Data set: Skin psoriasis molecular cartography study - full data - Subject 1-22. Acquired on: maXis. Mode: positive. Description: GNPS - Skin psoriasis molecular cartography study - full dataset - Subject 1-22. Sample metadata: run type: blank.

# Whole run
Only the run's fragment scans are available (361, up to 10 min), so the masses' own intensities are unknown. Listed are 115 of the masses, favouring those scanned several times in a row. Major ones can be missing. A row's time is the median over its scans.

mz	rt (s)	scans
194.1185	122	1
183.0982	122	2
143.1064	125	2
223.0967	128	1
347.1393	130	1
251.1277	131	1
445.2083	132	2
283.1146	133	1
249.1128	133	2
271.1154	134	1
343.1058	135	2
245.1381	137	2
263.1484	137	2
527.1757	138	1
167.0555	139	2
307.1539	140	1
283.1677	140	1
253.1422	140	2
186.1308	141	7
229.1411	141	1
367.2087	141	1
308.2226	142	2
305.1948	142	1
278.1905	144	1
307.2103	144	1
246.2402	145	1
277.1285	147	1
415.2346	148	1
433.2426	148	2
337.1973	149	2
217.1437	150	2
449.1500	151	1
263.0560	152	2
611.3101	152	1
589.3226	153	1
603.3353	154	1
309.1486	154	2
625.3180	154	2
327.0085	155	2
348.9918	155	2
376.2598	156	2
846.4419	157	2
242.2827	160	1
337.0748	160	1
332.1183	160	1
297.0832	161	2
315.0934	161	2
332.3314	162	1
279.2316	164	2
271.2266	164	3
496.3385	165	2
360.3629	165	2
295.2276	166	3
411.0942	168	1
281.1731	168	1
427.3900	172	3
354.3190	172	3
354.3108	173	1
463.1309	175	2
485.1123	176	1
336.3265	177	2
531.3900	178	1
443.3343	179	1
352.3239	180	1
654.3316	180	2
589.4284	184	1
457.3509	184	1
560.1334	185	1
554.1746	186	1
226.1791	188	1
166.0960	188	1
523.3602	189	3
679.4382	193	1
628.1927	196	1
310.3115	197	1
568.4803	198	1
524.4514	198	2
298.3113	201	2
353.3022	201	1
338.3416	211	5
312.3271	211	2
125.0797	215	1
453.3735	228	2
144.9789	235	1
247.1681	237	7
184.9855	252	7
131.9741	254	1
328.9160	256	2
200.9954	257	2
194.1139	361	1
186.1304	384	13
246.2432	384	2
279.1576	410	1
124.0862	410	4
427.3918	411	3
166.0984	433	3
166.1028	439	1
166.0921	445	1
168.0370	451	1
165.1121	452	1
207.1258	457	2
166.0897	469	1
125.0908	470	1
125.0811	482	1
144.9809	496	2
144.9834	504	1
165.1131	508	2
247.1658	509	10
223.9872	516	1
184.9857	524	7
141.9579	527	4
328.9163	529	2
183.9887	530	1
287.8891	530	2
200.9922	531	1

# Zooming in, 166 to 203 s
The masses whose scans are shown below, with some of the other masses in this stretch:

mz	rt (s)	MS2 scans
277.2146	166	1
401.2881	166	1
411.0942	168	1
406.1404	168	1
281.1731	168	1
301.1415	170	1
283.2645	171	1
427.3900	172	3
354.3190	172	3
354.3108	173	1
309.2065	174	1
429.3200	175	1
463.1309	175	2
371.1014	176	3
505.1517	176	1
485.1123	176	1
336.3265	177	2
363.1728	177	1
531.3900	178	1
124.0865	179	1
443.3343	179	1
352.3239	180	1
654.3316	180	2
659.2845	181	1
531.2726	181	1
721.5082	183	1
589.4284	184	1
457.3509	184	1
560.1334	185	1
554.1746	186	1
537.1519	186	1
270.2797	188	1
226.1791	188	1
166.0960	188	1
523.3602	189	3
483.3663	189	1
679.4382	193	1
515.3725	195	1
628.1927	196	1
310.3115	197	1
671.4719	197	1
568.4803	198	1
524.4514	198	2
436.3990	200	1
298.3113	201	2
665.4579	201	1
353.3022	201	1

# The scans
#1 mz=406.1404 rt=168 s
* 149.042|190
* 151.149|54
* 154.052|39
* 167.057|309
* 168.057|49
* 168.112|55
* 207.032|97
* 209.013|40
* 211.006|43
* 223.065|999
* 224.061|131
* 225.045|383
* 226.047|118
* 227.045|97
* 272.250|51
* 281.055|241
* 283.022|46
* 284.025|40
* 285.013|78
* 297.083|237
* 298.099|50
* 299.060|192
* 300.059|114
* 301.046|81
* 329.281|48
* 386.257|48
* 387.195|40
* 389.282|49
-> Tentatively Veralipride, C=CCN1CCCC1CNC(=O)c1cc(S(N)(=O)=O)cc(OC)c1OC (C17H25N3O5S, [M+Na]+). Estimated probability 0.58.
Peaks: 149.042: C9H9S+ | 151.149: C11H19+ | 167.057: C9H8N2Na+ | 168.057: C5H11N3NaS+ | 207.032: C7H11O5S+ (C10H14N3Na lost) | 211.006: C9H7O4S+ (C8H18N3NaO lost) | 223.065: C8H15O5S+ (C9H10N3Na lost) | 225.045: C11H10N2NaS+ (C6H15NO5 lost) | 281.055: C10H14N2NaO4S+ (C7H11NO lost)
Chance of each structure for C17H25N3O5S [M+Na]+: Veralipride, C=CCN1CCCC1CNC(=O)c1cc(S(N)(=O)=O)cc(OC)c1OC (0.58) | none of these (0.42)

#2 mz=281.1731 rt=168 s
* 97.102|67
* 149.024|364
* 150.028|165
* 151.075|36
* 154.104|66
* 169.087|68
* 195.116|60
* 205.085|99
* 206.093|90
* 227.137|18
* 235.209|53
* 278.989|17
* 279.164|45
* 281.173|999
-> Tentative composition C14H26NaO4+. This ion alone may not settle the call.

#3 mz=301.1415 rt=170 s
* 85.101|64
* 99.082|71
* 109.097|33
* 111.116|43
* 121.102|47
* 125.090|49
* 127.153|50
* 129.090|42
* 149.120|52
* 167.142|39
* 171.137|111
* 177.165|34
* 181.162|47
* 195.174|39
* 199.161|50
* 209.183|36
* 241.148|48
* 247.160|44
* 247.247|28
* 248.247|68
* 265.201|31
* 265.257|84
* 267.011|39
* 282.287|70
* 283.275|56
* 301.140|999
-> Composition C16H22NaO4+; not identified further. This ion alone may not settle the call.

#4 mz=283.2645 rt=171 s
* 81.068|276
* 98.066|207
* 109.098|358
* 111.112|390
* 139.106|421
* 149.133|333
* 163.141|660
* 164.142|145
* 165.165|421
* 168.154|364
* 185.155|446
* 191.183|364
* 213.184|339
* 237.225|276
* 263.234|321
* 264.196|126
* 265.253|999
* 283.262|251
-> Composition C18H35O2+; not identified further. This scan alone may not settle the call.

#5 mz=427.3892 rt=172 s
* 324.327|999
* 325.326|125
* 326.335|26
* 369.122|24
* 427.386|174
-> Tentatively carboxymethyl-dimethyl-[3-(octadecanoylamino)propyl]azanium, CCCCCCCCCCCCCCCCCC(=O)NCCC[N+](C)(C)CC(=O)[O-] or a related isomer (C25H50N2O3, [M+H]+). Estimated probability 0.69.
Peaks: 324.327: C21H42NO+ (C4H9NO2 lost) | 427.386: C25H51N2O3+ (precursor)

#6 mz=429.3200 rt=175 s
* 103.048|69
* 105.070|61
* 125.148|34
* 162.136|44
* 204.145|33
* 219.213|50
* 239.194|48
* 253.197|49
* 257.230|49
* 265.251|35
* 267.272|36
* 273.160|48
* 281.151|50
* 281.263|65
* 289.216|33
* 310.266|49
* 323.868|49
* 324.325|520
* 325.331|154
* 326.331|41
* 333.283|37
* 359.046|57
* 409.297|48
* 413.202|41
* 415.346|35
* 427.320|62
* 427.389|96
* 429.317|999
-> Tentative composition C22H46NaO6+. This ion alone may not settle the call.

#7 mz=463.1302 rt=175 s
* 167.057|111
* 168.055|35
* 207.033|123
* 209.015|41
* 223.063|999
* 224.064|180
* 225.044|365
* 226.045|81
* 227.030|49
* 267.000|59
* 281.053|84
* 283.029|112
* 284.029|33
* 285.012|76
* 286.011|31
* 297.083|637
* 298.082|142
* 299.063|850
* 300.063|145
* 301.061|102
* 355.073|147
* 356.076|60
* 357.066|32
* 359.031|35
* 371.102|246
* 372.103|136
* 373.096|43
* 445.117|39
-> Reads as siloxane background ion. Estimated probability 0.80.

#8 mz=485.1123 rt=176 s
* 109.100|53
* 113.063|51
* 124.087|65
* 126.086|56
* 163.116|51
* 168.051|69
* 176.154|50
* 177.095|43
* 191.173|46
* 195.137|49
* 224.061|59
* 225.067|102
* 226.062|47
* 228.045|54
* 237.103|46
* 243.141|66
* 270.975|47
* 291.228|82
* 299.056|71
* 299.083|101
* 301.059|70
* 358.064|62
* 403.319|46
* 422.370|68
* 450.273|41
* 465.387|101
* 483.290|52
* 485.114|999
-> Tentative composition C23H21F3N2NaO3S+. This ion alone may not settle the call. Estimated probability 0.79.
Peaks: 109.100: C8H13+ | 177.095: C8H17O2S+ | 226.062: C15H9NNa+ | 485.114: C23H21F3N2NaO3S+ (precursor)

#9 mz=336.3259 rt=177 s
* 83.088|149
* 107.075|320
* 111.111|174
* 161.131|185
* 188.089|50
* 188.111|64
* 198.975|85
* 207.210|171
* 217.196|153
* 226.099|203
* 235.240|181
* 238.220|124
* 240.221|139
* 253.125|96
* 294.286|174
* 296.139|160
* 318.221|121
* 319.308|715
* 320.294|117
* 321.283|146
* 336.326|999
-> Tentative composition C22H42NO+. This scan alone may not settle the call. Much of the strong signal is not assigned to this ion.

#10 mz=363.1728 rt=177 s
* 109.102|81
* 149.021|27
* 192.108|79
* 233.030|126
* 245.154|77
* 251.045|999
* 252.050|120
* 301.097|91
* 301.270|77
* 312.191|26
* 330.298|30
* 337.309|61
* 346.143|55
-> Fragments with one fitting formula: 109.102 C8H13+. Formula candidates: C22H23N2O3+, score 0.16.

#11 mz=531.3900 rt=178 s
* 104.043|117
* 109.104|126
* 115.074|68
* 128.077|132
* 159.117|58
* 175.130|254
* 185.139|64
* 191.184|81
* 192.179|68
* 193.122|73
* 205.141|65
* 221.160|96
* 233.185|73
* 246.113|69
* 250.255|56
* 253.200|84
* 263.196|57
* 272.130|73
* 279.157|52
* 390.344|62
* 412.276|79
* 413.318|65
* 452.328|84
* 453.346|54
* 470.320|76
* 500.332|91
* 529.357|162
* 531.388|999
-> Mass differences fit C6H6 to 453.346. Fragments with one fitting formula: 159.117 C12H15+.

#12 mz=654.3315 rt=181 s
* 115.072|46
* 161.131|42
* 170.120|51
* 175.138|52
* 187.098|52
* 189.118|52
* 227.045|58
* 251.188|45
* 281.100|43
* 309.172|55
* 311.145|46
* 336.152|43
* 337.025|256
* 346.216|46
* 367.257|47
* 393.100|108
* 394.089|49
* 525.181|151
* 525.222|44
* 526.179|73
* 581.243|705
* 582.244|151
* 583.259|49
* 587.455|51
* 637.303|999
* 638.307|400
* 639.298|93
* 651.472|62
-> Tentative composition C33H54NO8P2+. The call may need more than this one scan. Estimated probability 0.66.
Peaks: 161.131: C12H17+ | 187.098: C9H15O4+ | 227.045: C10H12O4P+ | 311.145: C23H19O+ | 393.100: C19H23O5P2+ | 525.181: C25H35O8P2+ (C8H19N lost) | 581.243: C29H43O8P2+ (C4H11N lost) | 583.259: C29H45O8P2+ (C4H9N lost) | 637.303: C33H51O8P2+ (NH3 lost)
Chance of each structure for C33H50O8P2 [M+NH4]+: CC(C)(C)c1ccc(OP2(=O)OCC3(CO2)COP(=O)(Oc2ccc(C(C)(C)C)cc2C(C)(C)C)OC3)c(C(C)(C)C)c1 (0.34) | none of these (0.66)

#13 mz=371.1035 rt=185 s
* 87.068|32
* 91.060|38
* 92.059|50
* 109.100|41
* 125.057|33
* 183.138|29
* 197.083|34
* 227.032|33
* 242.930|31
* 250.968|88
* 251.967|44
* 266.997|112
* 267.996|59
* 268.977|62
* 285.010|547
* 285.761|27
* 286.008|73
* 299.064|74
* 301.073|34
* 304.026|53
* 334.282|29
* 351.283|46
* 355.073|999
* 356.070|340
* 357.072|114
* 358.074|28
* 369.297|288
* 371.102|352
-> Reads as siloxane background ion. Estimated probability 0.95.

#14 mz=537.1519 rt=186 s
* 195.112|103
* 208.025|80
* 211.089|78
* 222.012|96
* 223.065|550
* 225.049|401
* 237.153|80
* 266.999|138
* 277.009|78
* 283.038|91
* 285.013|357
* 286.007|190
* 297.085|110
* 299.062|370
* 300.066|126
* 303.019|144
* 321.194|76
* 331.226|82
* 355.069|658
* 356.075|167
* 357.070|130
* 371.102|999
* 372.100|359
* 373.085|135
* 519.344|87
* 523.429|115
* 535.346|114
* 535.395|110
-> Reads as siloxane background ion. Estimated probability 0.95.

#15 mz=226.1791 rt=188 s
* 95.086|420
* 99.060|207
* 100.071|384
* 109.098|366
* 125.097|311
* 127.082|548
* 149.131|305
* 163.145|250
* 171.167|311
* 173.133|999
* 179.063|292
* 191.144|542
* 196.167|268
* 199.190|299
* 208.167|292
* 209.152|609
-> Mass differences fit NH3 to 209.152, CH2O to 196.167. Fragments with one fitting formula: 95.086 C7H11+.

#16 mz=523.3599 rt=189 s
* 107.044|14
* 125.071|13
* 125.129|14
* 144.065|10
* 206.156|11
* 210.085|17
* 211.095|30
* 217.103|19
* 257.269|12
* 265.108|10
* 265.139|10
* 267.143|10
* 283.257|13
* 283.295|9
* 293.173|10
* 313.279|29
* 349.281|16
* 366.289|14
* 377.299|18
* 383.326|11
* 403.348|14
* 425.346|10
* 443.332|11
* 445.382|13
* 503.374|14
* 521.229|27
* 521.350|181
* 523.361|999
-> Tentative composition C28H52NaO7+. This scan alone may not settle the call.

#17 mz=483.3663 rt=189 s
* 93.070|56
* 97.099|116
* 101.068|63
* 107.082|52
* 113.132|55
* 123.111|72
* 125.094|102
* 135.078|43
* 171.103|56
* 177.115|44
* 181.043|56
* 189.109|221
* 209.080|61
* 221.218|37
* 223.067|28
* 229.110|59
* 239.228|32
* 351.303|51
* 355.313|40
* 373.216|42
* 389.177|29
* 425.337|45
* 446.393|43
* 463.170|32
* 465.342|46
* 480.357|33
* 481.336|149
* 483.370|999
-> Fragments with one fitting formula: 113.132 C8H17+, 93.070 C7H9+.

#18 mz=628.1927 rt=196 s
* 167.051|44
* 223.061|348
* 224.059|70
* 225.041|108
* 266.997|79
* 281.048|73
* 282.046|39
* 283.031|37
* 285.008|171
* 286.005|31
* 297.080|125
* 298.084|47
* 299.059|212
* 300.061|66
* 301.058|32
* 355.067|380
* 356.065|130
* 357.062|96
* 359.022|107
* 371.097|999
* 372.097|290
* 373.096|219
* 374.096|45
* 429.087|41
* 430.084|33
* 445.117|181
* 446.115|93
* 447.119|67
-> Reads as siloxane background ion. Estimated probability 0.95.

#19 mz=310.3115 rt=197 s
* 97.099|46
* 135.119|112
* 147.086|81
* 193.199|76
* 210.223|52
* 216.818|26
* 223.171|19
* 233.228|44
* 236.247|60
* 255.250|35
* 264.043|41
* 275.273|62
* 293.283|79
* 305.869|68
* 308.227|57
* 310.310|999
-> Composition C20H40NO+; not identified further. This scan alone may not settle the call.

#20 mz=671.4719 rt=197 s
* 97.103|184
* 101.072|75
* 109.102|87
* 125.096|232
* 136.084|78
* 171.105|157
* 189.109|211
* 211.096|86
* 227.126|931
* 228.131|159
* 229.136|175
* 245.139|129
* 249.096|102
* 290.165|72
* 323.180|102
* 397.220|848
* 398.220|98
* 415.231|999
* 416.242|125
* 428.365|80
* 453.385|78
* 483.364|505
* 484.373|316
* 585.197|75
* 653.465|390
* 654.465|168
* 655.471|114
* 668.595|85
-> Tentative composition C37H67O10+.
Peaks: 109.102: C8H13+ | 125.096: C8H13O+ | 211.096: C11H15O4+ | 227.126: C12H19O4+ | 245.139: C12H21O5+ | 249.096: C10H17O7+ | 323.180: C25H23+ | 397.220: C21H33O7+ | 415.231: C21H35O8+ | 416.242: C21H36O8+• | 483.364: C28H51O6+ (C9H16O4 lost) | 653.465: C37H65O9+ (H2O lost)

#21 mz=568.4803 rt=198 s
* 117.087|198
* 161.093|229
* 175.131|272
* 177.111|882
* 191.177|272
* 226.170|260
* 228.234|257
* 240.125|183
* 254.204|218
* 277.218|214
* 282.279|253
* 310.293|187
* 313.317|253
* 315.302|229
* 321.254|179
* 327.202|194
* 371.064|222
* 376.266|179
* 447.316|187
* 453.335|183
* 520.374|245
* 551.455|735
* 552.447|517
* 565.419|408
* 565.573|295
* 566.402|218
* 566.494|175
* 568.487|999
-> Mass differences fit NH3 to 551.455.

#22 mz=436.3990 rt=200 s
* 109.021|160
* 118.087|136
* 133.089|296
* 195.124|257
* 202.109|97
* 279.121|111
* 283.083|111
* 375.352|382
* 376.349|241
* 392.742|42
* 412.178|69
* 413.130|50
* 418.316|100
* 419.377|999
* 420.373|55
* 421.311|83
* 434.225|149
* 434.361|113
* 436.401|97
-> Tentative composition C24H54NO5+.

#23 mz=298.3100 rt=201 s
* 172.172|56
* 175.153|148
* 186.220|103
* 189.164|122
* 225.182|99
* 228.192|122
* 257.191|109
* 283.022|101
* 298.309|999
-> Tentative composition C19H40NO+.

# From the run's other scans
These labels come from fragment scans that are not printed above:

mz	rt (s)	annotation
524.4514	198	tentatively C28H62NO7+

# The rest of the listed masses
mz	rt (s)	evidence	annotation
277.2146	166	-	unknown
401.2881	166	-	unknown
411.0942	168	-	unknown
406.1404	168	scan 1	tentatively Veralipride, C17H25N3O5S [M+Na]+
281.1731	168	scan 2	tentatively C14H26NaO4+
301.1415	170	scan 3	probably C16H22NaO4+
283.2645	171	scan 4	probably C18H35O2+
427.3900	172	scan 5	tentatively carboxymethyl-dimethyl-[3-(octadecanoylamino)propyl]azanium or an isomer, C25H50N2O3 [M+H]+, usually a lab contaminant
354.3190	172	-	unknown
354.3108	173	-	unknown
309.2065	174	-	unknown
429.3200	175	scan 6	tentatively C22H46NaO6+
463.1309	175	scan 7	probably a siloxane background ion
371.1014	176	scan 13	probably a siloxane background ion
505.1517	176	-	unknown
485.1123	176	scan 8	tentatively C23H21F3N2NaO3S+
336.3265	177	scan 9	tentatively C22H42NO+ (the spectrum may be mixed)
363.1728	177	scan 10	unknown
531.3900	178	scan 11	unknown
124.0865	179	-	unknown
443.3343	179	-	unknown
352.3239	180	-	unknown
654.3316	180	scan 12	tentatively C33H54NO8P2+
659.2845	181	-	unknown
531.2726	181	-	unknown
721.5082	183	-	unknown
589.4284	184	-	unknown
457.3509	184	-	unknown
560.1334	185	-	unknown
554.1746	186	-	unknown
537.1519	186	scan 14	probably a siloxane background ion
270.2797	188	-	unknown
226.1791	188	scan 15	unknown
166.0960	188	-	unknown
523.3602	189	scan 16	tentatively C28H52NaO7+
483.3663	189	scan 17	unknown
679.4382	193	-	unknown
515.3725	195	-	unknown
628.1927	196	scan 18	probably a siloxane background ion
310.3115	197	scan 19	probably C20H40NO+
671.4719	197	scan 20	tentatively C37H67O10+
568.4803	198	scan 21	unknown
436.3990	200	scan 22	tentatively C24H54NO5+
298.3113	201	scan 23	tentatively C19H40NO+
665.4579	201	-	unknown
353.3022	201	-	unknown